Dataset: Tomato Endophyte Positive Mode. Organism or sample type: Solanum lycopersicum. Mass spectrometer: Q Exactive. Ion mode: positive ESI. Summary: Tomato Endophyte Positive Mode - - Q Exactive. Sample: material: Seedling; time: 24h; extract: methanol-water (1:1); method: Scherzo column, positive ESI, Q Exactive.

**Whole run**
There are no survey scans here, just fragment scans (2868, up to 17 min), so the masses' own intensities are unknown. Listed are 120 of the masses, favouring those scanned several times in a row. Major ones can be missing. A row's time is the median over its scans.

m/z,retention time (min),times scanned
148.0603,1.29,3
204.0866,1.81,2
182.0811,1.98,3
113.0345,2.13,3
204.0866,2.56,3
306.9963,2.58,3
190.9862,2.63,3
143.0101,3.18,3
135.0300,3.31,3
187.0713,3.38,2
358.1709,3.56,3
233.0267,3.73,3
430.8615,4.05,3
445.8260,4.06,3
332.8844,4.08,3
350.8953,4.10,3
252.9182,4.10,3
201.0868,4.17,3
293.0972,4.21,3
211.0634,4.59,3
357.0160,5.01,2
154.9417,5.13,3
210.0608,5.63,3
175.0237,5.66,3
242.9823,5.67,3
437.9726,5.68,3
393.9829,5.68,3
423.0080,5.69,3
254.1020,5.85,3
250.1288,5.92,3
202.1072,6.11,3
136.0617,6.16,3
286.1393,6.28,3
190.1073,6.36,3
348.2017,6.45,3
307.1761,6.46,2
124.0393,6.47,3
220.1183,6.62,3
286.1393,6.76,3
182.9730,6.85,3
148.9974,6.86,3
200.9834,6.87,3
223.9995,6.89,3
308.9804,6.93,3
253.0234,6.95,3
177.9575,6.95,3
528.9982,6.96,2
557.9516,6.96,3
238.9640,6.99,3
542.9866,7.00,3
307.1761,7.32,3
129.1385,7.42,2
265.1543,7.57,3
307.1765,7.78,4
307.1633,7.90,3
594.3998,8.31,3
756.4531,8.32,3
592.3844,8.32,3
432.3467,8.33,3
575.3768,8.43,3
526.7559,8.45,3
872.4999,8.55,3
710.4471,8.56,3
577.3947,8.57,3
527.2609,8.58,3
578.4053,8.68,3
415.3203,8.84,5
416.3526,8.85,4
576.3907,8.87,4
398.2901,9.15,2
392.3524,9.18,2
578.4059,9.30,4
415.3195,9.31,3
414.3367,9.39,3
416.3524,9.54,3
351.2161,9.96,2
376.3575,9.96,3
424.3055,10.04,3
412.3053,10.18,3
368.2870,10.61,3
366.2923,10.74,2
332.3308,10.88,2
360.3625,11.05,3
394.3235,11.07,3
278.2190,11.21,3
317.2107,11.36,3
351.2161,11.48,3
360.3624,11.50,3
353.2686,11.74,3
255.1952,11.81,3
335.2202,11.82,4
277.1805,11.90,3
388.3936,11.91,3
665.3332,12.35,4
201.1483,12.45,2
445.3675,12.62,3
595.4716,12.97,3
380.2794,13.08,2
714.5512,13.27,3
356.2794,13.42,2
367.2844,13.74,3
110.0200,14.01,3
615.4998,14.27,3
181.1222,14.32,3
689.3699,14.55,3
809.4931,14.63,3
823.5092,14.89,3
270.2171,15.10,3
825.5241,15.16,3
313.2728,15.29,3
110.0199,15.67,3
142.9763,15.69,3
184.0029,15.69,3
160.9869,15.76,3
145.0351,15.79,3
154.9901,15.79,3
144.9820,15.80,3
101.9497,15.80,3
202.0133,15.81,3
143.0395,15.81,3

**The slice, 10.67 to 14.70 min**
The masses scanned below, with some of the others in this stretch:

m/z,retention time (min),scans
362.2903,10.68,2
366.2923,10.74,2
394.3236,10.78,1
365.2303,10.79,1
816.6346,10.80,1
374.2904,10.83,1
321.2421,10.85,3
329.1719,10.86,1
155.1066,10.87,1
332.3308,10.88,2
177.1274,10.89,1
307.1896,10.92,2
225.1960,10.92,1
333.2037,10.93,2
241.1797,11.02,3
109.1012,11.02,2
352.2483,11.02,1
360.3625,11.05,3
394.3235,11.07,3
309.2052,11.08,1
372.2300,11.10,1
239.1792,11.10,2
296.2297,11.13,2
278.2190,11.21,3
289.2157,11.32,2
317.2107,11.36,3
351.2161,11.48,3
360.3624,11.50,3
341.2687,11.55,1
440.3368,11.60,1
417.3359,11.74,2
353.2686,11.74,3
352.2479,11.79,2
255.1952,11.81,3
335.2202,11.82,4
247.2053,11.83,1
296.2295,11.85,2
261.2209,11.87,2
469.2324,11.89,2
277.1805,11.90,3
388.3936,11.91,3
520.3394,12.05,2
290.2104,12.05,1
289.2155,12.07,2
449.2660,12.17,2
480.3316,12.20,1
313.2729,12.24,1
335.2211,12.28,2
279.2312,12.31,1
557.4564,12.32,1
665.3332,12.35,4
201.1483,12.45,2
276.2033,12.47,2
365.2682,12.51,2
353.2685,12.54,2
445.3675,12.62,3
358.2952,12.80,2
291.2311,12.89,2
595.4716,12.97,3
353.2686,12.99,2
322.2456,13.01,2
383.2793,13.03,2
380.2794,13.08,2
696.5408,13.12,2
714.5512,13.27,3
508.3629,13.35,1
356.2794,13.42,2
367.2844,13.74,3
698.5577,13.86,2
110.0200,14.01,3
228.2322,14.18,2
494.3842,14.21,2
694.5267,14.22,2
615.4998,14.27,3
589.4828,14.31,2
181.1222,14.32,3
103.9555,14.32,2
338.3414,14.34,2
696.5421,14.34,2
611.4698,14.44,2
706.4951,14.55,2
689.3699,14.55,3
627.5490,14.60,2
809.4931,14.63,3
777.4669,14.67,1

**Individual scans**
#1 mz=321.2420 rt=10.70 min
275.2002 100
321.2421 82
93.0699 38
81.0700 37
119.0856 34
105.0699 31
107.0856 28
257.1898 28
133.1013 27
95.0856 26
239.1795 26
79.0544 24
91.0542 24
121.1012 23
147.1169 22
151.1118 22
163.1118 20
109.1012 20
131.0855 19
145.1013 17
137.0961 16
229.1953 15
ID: Tentatively the lipid FA 18:4;O ethyl ester (C20H32O3, [M+H]+).
Annotated peaks:
  321.2421: precursor
  275.2002: C18H27O2+ (loss of C2H6O)
  257.1898: C18H25O+
  239.1795: C18H23+
  229.1953: C17H25+ (loss of C3H8O3)
  163.1118: C11H15O+
  151.1118: C10H15O+
  147.1169: C11H15+
  145.1013: C11H13+
  137.0961: C9H13O+
  133.1013: C10H13+
  131.0855: C10H11+
  121.1012: C9H13+
  119.0856: C9H11+
  109.1012: C8H13+
  107.0856: C8H11+
  105.0699: C8H9+
  95.0856: C7H11+
  93.0699: C7H9+
  91.0542: C7H7+
  81.0700: C6H9+
  79.0544: C6H7+

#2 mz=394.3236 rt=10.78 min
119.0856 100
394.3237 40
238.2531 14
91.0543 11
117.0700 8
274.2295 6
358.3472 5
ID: Fragments with one fitting formula: 119.0856 C9H11+, 117.0700 C9H9+, 91.0543 C7H7+. No formula scored well. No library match.

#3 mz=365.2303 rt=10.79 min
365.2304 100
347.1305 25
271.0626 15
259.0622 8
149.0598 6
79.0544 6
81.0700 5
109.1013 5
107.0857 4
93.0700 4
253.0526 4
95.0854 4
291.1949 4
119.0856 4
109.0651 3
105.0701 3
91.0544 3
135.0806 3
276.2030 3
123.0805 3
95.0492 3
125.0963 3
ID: Tentative composition C21H33O5+. This scan alone may not settle the call.
Annotated peaks:
  365.2304: precursor
  291.1949: C18H27O3+ (loss of C3H6O2)
  149.0598: C9H9O2+
  135.0806: C9H11O+
  125.0963: C8H13O+
  123.0805: C8H11O+
  119.0856: C9H11+
  109.1013: C8H13+
  109.0651: C7H9O+
  107.0857: C8H11+
  105.0701: C8H9+
  95.0854: C7H11+
  95.0492: C6H7O+
  93.0700: C7H9+
  91.0544: C7H7+
  81.0700: C6H9+
  79.0544: C6H7+

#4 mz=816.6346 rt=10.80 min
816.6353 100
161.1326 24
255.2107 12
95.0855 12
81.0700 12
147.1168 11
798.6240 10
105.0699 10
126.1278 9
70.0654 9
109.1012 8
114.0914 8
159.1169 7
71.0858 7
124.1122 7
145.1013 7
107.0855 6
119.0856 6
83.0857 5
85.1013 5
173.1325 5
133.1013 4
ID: Tentative composition C49H86NO8+.
Annotated peaks:
  816.6353: precursor
  798.6240: C49H84NO7+ (loss of H2O)
  255.2107: C19H27+
  173.1325: C13H17+
  161.1326: C12H17+
  159.1169: C12H15+
  147.1168: C11H15+
  145.1013: C11H13+
  133.1013: C10H13+
  126.1278: C8H16N+
  124.1122: C8H14N+
  119.0856: C9H11+
  114.0914: C6H12NO+
  109.1012: C8H13+
  107.0855: C8H11+
  105.0699: C8H9+
  95.0855: C7H11+
  85.1013: C6H13+
  83.0857: C6H11+
  81.0700: C6H9+
  71.0858: C5H11+
  70.0654: C4H8N+

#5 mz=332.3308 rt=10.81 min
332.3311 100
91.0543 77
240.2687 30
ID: Benzyl-dimethyl-tetradecylammonium, CCCCCCCCCCCCCC[N+](C)(C)Cc1ccccc1 or a close isomer (C23H42N, [M]+). Likely class: Benzene and substituted derivatives.
Annotated peaks:
  332.3311: precursor
  240.2687: C16H34N+ (loss of C7H8)
  91.0543: C7H7+

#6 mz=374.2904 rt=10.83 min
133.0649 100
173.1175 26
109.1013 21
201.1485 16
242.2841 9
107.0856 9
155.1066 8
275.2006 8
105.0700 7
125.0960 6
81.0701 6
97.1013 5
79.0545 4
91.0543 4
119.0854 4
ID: Likely formula C20H36O5 ([M+NH4]+, ion C20H40NO5+).
Annotated peaks:
  275.2006: C18H27O2+
  242.2841: C16H36N+
  201.1485: C11H21O3+
  173.1175: C9H17O3+
  155.1066: C9H15O2+
  133.0649: C9H9O+
  125.0960: C8H13O+
  119.0854: C9H11+
  109.1013: C8H13+
  107.0856: C8H11+
  105.0700: C8H9+
  97.1013: C7H13+
  91.0543: C7H7+
  81.0701: C6H9+
  79.0545: C6H7+

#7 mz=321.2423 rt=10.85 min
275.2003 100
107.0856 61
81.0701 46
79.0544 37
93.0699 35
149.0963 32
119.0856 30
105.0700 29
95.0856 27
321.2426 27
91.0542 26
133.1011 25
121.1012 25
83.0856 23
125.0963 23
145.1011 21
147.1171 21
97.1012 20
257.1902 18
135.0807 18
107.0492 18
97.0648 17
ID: Tentatively the lipid FA 18:4;O ethyl ester (C20H32O3, [M+H]+).
Annotated peaks:
  321.2426: precursor
  275.2003: C18H27O2+ (loss of C2H6O)
  257.1902: C18H25O+
  149.0963: C10H13O+
  147.1171: C11H15+
  145.1011: C11H13+
  135.0807: C9H11O+
  133.1011: C10H13+
  125.0963: C8H13O+
  121.1012: C9H13+
  119.0856: C9H11+
  107.0856: C8H11+
  107.0492: C7H7O+
  105.0700: C8H9+
  97.1012: C7H13+
  97.0648: C6H9O+
  95.0856: C7H11+
  93.0699: C7H9+
  91.0542: C7H7+
  83.0856: C6H11+
  81.0701: C6H9+
  79.0544: C6H7+

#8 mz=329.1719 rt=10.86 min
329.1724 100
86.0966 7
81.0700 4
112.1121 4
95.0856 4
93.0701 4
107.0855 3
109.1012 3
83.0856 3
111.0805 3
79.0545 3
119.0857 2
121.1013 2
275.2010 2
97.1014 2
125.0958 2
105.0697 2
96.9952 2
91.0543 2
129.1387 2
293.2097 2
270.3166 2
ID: Fragments with one fitting formula: 129.1387 C7H17N2+, 121.1013 C9H13+, 119.0857 C9H11+, 112.1121 C7H14N+, 111.0805 C7H11O+, 109.1012 C8H13+, 107.0855 C8H11+, 105.0697 C8H9+, 97.1014 C7H13+, 95.0856 C7H11+, 93.0701 C7H9+, 91.0543 C7H7+, 86.0966 C5H12N+, 83.0856 C6H11+, 81.0700 C6H9+, 79.0545 C6H7+. No formula scored well. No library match.

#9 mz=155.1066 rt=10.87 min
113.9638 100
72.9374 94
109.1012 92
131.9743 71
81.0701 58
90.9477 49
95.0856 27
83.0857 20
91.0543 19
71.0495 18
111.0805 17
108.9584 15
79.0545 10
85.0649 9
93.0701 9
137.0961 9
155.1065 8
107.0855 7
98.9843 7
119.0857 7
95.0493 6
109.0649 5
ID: Likely formula C9H14O2 ([M+H]+, ion C9H15O2+). Much of the strong signal is not assigned to this ion.

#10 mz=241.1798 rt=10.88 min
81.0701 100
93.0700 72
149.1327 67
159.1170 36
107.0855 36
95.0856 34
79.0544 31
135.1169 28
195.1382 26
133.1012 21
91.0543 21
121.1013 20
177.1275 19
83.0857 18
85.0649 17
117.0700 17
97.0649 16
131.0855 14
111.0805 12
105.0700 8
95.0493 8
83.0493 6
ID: Tentatively the lipid FA 12:2;O ethyl ester (C14H24O3, [M+H]+).
Annotated peaks:
  195.1382: C12H19O2+ (loss of C2H6O)
  177.1275: C12H17O+
  159.1170: C12H15+
  149.1327: C11H17+ (loss of C3H8O3)
  135.1169: C10H15+
  131.0855: C10H11+
  121.1013: C9H13+
  117.0700: C9H9+
  111.0805: C7H11O+
  107.0855: C8H11+
  105.0700: C8H9+
  97.0649: C6H9O+
  95.0856: C7H11+
  95.0493: C6H7O+
  93.0700: C7H9+
  91.0543: C7H7+
  85.0649: C5H9O+
  83.0857: C6H11+
  83.0493: C5H7O+
  81.0701: C6H9+
  79.0544: C6H7+

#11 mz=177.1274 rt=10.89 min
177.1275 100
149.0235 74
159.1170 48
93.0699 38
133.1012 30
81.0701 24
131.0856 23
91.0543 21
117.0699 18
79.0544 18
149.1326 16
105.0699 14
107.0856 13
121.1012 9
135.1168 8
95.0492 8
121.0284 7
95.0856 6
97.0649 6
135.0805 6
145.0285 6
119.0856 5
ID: The ion is C12H17O+.
Annotated peaks:
  177.1275: precursor
  159.1170: C12H15+ (loss of H2O)
  149.1326: C11H17+ (loss of CO)
  135.1168: C10H15+ (loss of C2H2O)
  135.0805: C9H11O+ (loss of C3H6)
  133.1012: C10H13+ (loss of C2H4O)
  131.0856: C10H11+ (loss of C2H6O)
  121.1012: C9H13+ (loss of C3H4O)
  119.0856: C9H11+ (loss of C3H6O)
  117.0699: C9H9+ (loss of C3H8O)
  107.0856: C8H11+ (loss of C4H6O)
  105.0699: C8H9+ (loss of C4H8O)
  97.0649: C6H9O+ (loss of C6H8)
  95.0856: C7H11+ (loss of C5H6O)
  95.0492: C6H7O+ (loss of C6H10)
  93.0699: C7H9+ (loss of C5H8O)
  91.0543: C7H7+ (loss of C5H10O)
  81.0701: C6H9+ (loss of C6H8O)
  79.0544: C6H7+ (loss of C6H10O)

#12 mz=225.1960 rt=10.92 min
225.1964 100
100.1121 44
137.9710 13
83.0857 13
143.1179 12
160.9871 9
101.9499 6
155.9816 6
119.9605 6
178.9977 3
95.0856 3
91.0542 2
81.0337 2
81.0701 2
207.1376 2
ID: [M+H]+ of C13H24N2O, probably Dicyclohexylurea, O=C(NC1CCCCC1)NC1CCCCC1. Likely class: Organic carbonic acids and derivatives.
Annotated peaks:
  225.1964: precursor
  143.1179: C7H15N2O+ (loss of C6H10)
  100.1121: C6H14N+
  95.0856: C7H11+
  91.0542: C7H7+
  83.0857: C6H11+
  81.0701: C6H9+
  81.0337: C5H5O+
Ranked candidates for C13H24N2O [M+H]+:
  Dicyclohexylurea, O=C(NC1CCCCC1)NC1CCCCC1: 83%
  other: 17%

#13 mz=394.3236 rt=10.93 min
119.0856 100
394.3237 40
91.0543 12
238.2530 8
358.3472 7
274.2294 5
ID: Fragments with one fitting formula: 119.0856 C9H11+, 91.0543 C7H7+. No formula scored well. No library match.

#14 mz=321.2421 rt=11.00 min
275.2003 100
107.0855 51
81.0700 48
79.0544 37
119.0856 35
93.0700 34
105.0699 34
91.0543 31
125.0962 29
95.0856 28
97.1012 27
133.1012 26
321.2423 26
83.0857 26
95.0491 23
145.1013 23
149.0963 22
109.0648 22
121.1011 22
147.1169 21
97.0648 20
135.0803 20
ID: Tentatively the lipid FA 18:4;O ethyl ester (C20H32O3, [M+H]+).
Annotated peaks:
  321.2423: precursor
  275.2003: C18H27O2+ (loss of C2H6O)
  149.0963: C10H13O+
  147.1169: C11H15+
  145.1013: C11H13+
  135.0803: C9H11O+
  133.1012: C10H13+
  125.0962: C8H13O+
  121.1011: C9H13+
  119.0856: C9H11+
  109.0648: C7H9O+
  107.0855: C8H11+
  105.0699: C8H9+
  97.1012: C7H13+
  97.0648: C6H9O+
  95.0856: C7H11+
  95.0491: C6H7O+
  93.0700: C7H9+
  91.0543: C7H7+
  83.0857: C6H11+
  81.0700: C6H9+
  79.0544: C6H7+

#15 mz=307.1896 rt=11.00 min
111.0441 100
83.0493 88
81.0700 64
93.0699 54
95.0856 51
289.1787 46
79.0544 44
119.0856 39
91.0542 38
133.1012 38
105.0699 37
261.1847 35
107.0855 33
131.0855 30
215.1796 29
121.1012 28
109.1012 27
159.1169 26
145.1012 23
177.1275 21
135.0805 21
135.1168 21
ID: Tentatively the lipid FA 18:5;O2 (C18H26O4, [M+H]+).
Annotated peaks:
  289.1787: C18H25O3+ (loss of H2O)
  261.1847: C17H25O2+ (loss of CH2O2)
  215.1796: C16H23+ (loss of C2H4O4)
  177.1275: C12H17O+
  159.1169: C12H15+
  145.1012: C11H13+
  135.1168: C10H15+
  135.0805: C9H11O+
  133.1012: C10H13+
  131.0855: C10H11+
  121.1012: C9H13+
  119.0856: C9H11+
  111.0441: C6H7O2+
  109.1012: C8H13+
  107.0855: C8H11+
  105.0699: C8H9+
  95.0856: C7H11+
  93.0699: C7H9+
  91.0542: C7H7+
  83.0493: C5H7O+
  81.0700: C6H9+
  79.0544: C6H7+

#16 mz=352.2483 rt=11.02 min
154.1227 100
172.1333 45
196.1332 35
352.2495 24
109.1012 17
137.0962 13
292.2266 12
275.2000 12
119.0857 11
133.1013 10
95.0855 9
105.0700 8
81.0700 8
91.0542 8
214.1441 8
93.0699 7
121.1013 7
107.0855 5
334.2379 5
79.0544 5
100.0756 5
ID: The ion is C20H34NO4+. This scan alone may not settle the call.
Annotated peaks:
  352.2495: precursor
  334.2379: C20H32NO3+ (loss of H2O)
  292.2266: C18H30NO2+ (loss of C2H4O2)
  275.2000: C18H27O2+ (loss of C2H7NO2)
  214.1441: C11H20NO3+
  196.1332: C11H18NO2+
  172.1333: C9H18NO2+
  154.1227: C9H16NO+
  137.0962: C9H13O+
  133.1013: C10H13+
  121.1013: C9H13+
  119.0857: C9H11+
  109.1012: C8H13+
  107.0855: C8H11+
  105.0700: C8H9+
  100.0756: C5H10NO+
  95.0855: C7H11+
  93.0699: C7H9+
  91.0542: C7H7+
  81.0700: C6H9+
  79.0544: C6H7+

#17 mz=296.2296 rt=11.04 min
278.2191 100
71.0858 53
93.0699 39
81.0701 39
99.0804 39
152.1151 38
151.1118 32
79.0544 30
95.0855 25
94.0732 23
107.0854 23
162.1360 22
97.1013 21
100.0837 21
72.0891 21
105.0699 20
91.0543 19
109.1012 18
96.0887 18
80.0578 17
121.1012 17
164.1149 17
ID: The ion is C18H31O3+. What was isolated is the M+1 isotope of that ion.

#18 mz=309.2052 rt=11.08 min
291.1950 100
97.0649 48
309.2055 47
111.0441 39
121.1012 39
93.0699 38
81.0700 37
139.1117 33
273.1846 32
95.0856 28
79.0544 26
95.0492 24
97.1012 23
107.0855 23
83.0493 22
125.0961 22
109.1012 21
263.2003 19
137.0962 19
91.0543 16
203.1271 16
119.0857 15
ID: Tentatively the lipid FA 18:4;O2 (C18H28O4, [M+H]+).
Annotated peaks:
  309.2055: precursor
  291.1950: C18H27O3+ (loss of H2O)
  273.1846: C18H25O2+ (loss of 2 H2O)
  263.2003: C17H27O2+ (loss of CH2O2)
  203.1271: C10H19O4+
  139.1117: C9H15O+
  137.0962: C9H13O+
  125.0961: C8H13O+
  121.1012: C9H13+
  119.0857: C9H11+
  111.0441: C6H7O2+
  109.1012: C8H13+
  107.0855: C8H11+
  97.1012: C7H13+
  97.0649: C6H9O+
  95.0856: C7H11+
  95.0492: C6H7O+
  93.0699: C7H9+
  91.0543: C7H7+
  83.0493: C5H7O+
  81.0700: C6H9+
  79.0544: C6H7+

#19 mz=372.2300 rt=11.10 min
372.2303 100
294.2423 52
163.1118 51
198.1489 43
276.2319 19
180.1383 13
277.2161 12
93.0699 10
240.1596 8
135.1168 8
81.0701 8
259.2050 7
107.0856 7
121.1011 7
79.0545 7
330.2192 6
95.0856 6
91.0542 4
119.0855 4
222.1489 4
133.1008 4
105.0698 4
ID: Mass differences fit C2H2O to 330.2192. Fragments with one fitting formula: 163.1118 C11H15O+, 135.1168 C10H15+, 133.1008 C10H13+, 121.1011 C9H13+, 119.0855 C9H11+, 107.0856 C8H11+, 105.0698 C8H9+, 95.0856 C7H11+, 93.0699 C7H9+, 91.0542 C7H7+, 81.0701 C6H9+, 79.0545 C6H7+. No formula scored well. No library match.

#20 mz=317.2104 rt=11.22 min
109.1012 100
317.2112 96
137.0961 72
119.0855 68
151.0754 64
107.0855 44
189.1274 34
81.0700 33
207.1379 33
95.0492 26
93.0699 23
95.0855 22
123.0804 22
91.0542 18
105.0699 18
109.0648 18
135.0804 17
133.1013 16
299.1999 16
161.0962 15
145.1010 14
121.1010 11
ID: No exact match. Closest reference: FA 18:4+1O, CCC=CCC1C(=O)C=CC1CCCCCCCC(=O)O ([M+H-H2O]+ 275.2006), shifted by +42.0106 (+C2H2O). That gives C20H29O3+. The link is tentative.
Annotated peaks:
  317.2112: precursor
  299.1999: C20H27O2+ (loss of H2O)
  207.1379: C13H19O2+
  189.1274: C13H17O+
  161.0962: C11H13O+
  151.0754: C9H11O2+
  145.1010: C11H13+
  137.0961: C9H13O+
  135.0804: C9H11O+
  133.1013: C10H13+
  123.0804: C8H11O+
  121.1010: C9H13+
  119.0855: C9H11+
  109.1012: C8H13+
  109.0648: C7H9O+
  107.0855: C8H11+
  105.0699: C8H9+
  95.0855: C7H11+
  95.0492: C6H7O+
  93.0699: C7H9+
  91.0542: C7H7+
  81.0700: C6H9+

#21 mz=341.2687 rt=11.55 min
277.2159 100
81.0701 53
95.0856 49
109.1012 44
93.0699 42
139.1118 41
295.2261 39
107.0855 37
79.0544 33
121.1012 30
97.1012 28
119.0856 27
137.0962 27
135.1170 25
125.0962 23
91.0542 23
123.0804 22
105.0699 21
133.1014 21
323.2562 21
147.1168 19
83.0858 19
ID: Tentatively the lipid FA 18:2;O2 ethyl ester (C20H36O4, [M+H]+).
Annotated peaks:
  295.2261: C18H31O3+ (loss of C2H6O)
  277.2159: C18H29O2+
  147.1168: C11H15+
  139.1118: C9H15O+
  137.0962: C9H13O+
  135.1170: C10H15+
  133.1014: C10H13+
  125.0962: C8H13O+
  123.0804: C8H11O+
  121.1012: C9H13+
  119.0856: C9H11+
  109.1012: C8H13+
  107.0855: C8H11+
  105.0699: C8H9+
  97.1012: C7H13+
  95.0856: C7H11+
  93.0699: C7H9+
  91.0542: C7H7+
  83.0858: C6H11+
  81.0701: C6H9+
  79.0544: C6H7+

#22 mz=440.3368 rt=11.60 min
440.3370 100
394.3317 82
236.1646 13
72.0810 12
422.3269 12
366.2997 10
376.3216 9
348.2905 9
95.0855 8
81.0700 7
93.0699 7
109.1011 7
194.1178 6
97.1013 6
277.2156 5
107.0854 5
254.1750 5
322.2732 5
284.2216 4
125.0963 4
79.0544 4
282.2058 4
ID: The ion is C25H46NO5+.
Annotated peaks:
  440.3370: precursor
  422.3269: C25H44NO4+ (loss of H2O)
  394.3317: C24H44NO3+ (loss of CH2O2)
  376.3216: C24H42NO2+ (loss of CH2O2 + H2O)
  366.2997: C22H40NO3+ (loss of C3H6O2)
  348.2905: C22H38NO2+ (loss of C3H8O3)
  322.2732: C20H36NO2+
  284.2216: C16H30NO3+
  282.2058: C16H28NO3+
  277.2156: C18H29O2+
  254.1750: C14H24NO3+
  236.1646: C14H22NO2+
  194.1178: C11H16NO2+
  125.0963: C8H13O+
  109.1011: C8H13+
  107.0854: C8H11+
  97.1013: C7H13+
  95.0855: C7H11+
  93.0699: C7H9+
  81.0700: C6H9+
  79.0544: C6H7+
  72.0810: C4H10N+

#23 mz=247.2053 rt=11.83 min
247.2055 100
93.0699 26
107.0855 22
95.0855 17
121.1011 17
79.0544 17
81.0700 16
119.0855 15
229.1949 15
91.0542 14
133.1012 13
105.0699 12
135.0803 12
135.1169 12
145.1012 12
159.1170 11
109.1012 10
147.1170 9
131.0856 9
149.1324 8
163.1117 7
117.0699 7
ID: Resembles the [M+H-H2O]+ spectrum of Sclareolide (CC1(C)CCCC2(C)C1CCC1(C)OC(=O)CC12, m/z 233.1900); the precursor differs by +CH2. That gives C17H27O+. Likely change: one more CH2 (methylated form or homolog). The link is tentative.
Annotated peaks:
  247.2055: precursor
  229.1949: C17H25+ (loss of H2O)
  163.1117: C11H15O+ (loss of C6H12)
  159.1170: C12H15+ (loss of C5H12O)
  149.1324: C11H17+ (loss of C6H10O)
  147.1170: C11H15+
  145.1012: C11H13+
  135.1169: C10H15+
  135.0803: C9H11O+
  133.1012: C10H13+
  131.0856: C10H11+
  121.1011: C9H13+
  119.0855: C9H11+
  117.0699: C9H9+
  109.1012: C8H13+
  107.0855: C8H11+
  105.0699: C8H9+
  95.0855: C7H11+
  93.0699: C7H9+
  91.0542: C7H7+
  81.0700: C6H9+
  79.0544: C6H7+

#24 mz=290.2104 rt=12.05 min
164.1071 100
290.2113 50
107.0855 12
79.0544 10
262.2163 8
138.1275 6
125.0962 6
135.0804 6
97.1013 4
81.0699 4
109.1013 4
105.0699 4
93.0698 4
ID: Tentative composition C18H28NO2+.
Annotated peaks:
  290.2113: precursor
  262.2163: C17H28NO+ (loss of CO)
  164.1071: C10H14NO+
  138.1275: C9H16N+
  135.0804: C9H11O+
  125.0962: C8H13O+
  109.1013: C8H13+
  107.0855: C8H11+
  105.0699: C8H9+
  97.1013: C7H13+
  93.0698: C7H9+
  81.0699: C6H9+
  79.0544: C6H7+

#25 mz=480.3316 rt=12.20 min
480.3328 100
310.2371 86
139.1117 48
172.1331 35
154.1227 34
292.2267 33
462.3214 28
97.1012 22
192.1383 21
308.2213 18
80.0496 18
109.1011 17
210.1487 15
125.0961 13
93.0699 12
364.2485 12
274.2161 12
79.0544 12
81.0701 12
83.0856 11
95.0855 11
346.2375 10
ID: Tentative composition C27H46NO6+.
Annotated peaks:
  480.3328: precursor
  462.3214: C27H44NO5+ (loss of H2O)
  364.2485: C21H34NO4+
  346.2375: C21H32NO3+
  310.2371: C18H32NO3+
  308.2213: C18H30NO3+
  292.2267: C18H30NO2+
  274.2161: C18H28NO+
  210.1487: C12H20NO2+
  192.1383: C12H18NO+
  172.1331: C9H18NO2+
  154.1227: C9H16NO+
  139.1117: C9H15O+
  125.0961: C8H13O+
  109.1011: C8H13+
  97.1012: C7H13+
  95.0855: C7H11+
  93.0699: C7H9+
  83.0856: C6H11+
  81.0701: C6H9+
  80.0496: C5H6N+
  79.0544: C6H7+

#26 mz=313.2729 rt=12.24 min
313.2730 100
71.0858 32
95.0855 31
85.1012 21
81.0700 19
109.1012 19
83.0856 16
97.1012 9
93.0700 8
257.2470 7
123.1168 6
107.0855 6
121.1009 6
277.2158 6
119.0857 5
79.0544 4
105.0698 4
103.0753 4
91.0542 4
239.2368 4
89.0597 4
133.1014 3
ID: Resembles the [M+H-H2O]+ spectrum of FA 18:1;O2 (m/z 297.2424); the precursor differs by +CH4. That gives C19H37O3+. The scaffold is a hypothesis.
Annotated peaks:
  313.2730: precursor
  133.1014: C10H13+
  123.1168: C9H15+
  121.1009: C9H13+
  119.0857: C9H11+
  109.1012: C8H13+
  107.0855: C8H11+
  105.0698: C8H9+
  97.1012: C7H13+
  95.0855: C7H11+
  93.0700: C7H9+
  91.0542: C7H7+
  85.1012: C6H13+
  83.0856: C6H11+
  81.0700: C6H9+
  79.0544: C6H7+
  71.0858: C5H11+

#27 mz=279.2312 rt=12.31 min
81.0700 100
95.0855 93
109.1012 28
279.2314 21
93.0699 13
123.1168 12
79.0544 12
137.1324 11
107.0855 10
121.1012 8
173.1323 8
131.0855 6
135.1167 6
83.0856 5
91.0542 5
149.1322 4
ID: C18H30O2, seen as [M+H]+: FA 18:3.
Annotated peaks:
  279.2314: precursor
  149.1322: C11H17+
  137.1324: C10H17+
  135.1167: C10H15+
  131.0855: C10H11+
  123.1168: C9H15+
  121.1012: C9H13+
  109.1012: C8H13+
  107.0855: C8H11+
  95.0855: C7H11+
  93.0699: C7H9+
  91.0542: C7H7+
  83.0856: C6H11+
  81.0700: C6H9+
  79.0544: C6H7+

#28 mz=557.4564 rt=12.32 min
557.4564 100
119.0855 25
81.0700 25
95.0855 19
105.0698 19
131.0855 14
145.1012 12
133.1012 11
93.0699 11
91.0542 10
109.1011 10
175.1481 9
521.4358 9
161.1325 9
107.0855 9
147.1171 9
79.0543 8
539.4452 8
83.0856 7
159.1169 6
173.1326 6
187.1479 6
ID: Comes out with scan 27, and together they fit one molecule, C18H30O2, as [M+H]+ there and [2M+H]+ here. So this ion is probably C36H61O4+.
Annotated peaks:
  557.4564: precursor
  187.1479: C14H19+
  175.1481: C13H19+
  173.1326: C13H17+
  161.1325: C12H17+
  159.1169: C12H15+
  147.1171: C11H15+
  145.1012: C11H13+
  133.1012: C10H13+
  131.0855: C10H11+
  119.0855: C9H11+
  109.1011: C8H13+
  107.0855: C8H11+
  105.0698: C8H9+
  95.0855: C7H11+
  93.0699: C7H9+
  91.0542: C7H7+
  83.0856: C6H11+
  81.0700: C6H9+
  79.0543: C6H7+

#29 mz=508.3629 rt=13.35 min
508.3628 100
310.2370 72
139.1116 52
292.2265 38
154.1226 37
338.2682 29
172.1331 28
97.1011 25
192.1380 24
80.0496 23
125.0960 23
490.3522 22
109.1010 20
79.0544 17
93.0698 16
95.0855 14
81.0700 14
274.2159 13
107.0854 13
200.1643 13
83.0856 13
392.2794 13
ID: Tentative composition C29H50NO6+.
Annotated peaks:
  508.3628: precursor
  490.3522: C29H48NO5+ (loss of H2O)
  392.2794: C23H38NO4+
  338.2682: C20H36NO3+
  310.2370: C18H32NO3+
  292.2265: C18H30NO2+
  274.2159: C18H28NO+
  200.1643: C11H22NO2+
  192.1380: C12H18NO+
  172.1331: C9H18NO2+
  154.1226: C9H16NO+
  139.1116: C9H15O+
  125.0960: C8H13O+
  109.1010: C8H13+
  107.0854: C8H11+
  97.1011: C7H13+
  95.0855: C7H11+
  93.0698: C7H9+
  83.0856: C6H11+
  81.0700: C6H9+
  80.0496: C5H6N+
  79.0544: C6H7+

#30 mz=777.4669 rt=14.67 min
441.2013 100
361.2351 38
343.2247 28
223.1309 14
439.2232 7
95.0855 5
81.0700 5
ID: Fragments with one fitting formula: 95.0855 C7H11+, 81.0700 C6H9+. No formula scored well. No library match.

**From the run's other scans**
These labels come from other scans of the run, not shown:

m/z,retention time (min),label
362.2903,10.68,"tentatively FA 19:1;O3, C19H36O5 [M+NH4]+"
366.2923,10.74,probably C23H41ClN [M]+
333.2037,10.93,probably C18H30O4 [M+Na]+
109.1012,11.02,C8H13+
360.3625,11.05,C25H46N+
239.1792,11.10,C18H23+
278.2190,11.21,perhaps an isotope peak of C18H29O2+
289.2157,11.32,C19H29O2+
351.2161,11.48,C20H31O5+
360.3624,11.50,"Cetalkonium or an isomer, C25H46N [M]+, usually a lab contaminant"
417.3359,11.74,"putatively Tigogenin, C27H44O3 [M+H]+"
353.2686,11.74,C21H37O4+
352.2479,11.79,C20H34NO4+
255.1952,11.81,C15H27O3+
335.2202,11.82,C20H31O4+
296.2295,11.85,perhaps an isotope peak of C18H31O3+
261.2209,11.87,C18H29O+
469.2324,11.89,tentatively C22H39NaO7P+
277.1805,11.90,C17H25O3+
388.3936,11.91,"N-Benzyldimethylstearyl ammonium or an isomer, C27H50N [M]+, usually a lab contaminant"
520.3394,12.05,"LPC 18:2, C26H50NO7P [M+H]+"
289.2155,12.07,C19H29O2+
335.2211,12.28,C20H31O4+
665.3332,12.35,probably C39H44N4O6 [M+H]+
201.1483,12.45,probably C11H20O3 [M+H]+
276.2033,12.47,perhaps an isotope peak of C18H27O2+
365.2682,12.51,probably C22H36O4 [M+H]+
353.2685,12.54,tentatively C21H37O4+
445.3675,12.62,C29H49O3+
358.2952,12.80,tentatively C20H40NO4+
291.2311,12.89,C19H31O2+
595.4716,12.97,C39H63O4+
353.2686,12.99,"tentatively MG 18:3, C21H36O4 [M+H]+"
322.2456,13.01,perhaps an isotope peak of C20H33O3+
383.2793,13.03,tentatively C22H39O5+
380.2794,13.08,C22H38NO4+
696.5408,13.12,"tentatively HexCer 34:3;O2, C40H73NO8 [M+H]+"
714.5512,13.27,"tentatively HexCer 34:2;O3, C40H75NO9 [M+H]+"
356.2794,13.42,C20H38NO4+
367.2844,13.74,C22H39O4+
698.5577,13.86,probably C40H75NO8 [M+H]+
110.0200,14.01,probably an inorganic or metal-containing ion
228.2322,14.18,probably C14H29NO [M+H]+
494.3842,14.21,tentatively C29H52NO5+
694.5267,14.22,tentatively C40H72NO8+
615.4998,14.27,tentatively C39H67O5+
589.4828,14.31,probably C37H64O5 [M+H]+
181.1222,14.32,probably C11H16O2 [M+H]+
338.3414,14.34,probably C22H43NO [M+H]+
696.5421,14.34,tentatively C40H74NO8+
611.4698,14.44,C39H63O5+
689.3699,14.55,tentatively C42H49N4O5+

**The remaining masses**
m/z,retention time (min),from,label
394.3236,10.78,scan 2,unlabelled
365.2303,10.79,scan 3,tentatively C21H33O5+
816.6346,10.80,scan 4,tentatively C49H86NO8+
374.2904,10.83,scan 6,probably C20H36O5 [M+NH4]+
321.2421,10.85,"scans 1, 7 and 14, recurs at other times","tentatively FA 18:4;O ethyl ester, C20H32O3 [M+H]+ (perhaps background, or a peak's tail)"
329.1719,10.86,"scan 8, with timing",probably [M+Na]+ of the molecule that gives 307.1896 (tentatively FA 18:5;O2)
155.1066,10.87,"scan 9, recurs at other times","probably C9H14O2 [M+H]+ (the spectrum may be mixed) (perhaps background, or a peak's tail)"
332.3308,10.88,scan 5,"Benzyl-dimethyl-tetradecylammonium or an isomer, C23H42N [M]+, usually a lab contaminant"
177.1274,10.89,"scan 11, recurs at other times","C12H17O+ (perhaps background, or a peak's tail)"
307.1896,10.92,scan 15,"tentatively FA 18:5;O2, C18H26O4 [M+H]+"
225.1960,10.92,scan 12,"likely Dicyclohexylurea, C13H24N2O [M+H]+, usually a lab contaminant"
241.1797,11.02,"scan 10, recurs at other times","tentatively FA 12:2;O ethyl ester, C14H24O3 [M+H]+ (perhaps background, or a peak's tail)"
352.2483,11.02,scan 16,probably C20H34NO4+
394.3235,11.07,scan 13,unlabelled
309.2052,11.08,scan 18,"tentatively FA 18:4;O2, C18H28O4 [M+H]+"
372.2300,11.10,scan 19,unlabelled
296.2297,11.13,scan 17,perhaps an isotope peak of C18H31O3+
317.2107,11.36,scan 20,C20H29O3+
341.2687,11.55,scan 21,"tentatively FA 18:2;O2 ethyl ester, C20H36O4 [M+H]+"
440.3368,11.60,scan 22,C25H46NO5+
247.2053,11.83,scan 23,C17H27O+
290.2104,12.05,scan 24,tentatively C18H28NO2+
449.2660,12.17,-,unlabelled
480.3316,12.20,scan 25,tentatively C27H46NO6+
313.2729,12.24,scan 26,C19H37O3+
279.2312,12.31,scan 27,"putatively FA 18:3, C18H30O2 [M+H]+"
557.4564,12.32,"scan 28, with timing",probably [2M+H]+ of the molecule that gives 279.2312 (putatively FA 18:3)
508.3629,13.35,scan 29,tentatively C29H50NO6+
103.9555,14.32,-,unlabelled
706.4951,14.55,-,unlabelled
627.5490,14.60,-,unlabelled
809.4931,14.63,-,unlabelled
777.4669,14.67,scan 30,unlabelled

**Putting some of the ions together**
- At 10.92 min, 2 masses probably come from one molecule, tentatively FA 18:5;O2 (C18H26O4): 307.1896 [M+H]+ and 329.1719 [M+Na]+.
- At 12.31 min, 2 masses probably come from one molecule, putatively FA 18:3 (C18H30O2): 279.2312 [M+H]+ and 557.4564 [2M+H]+.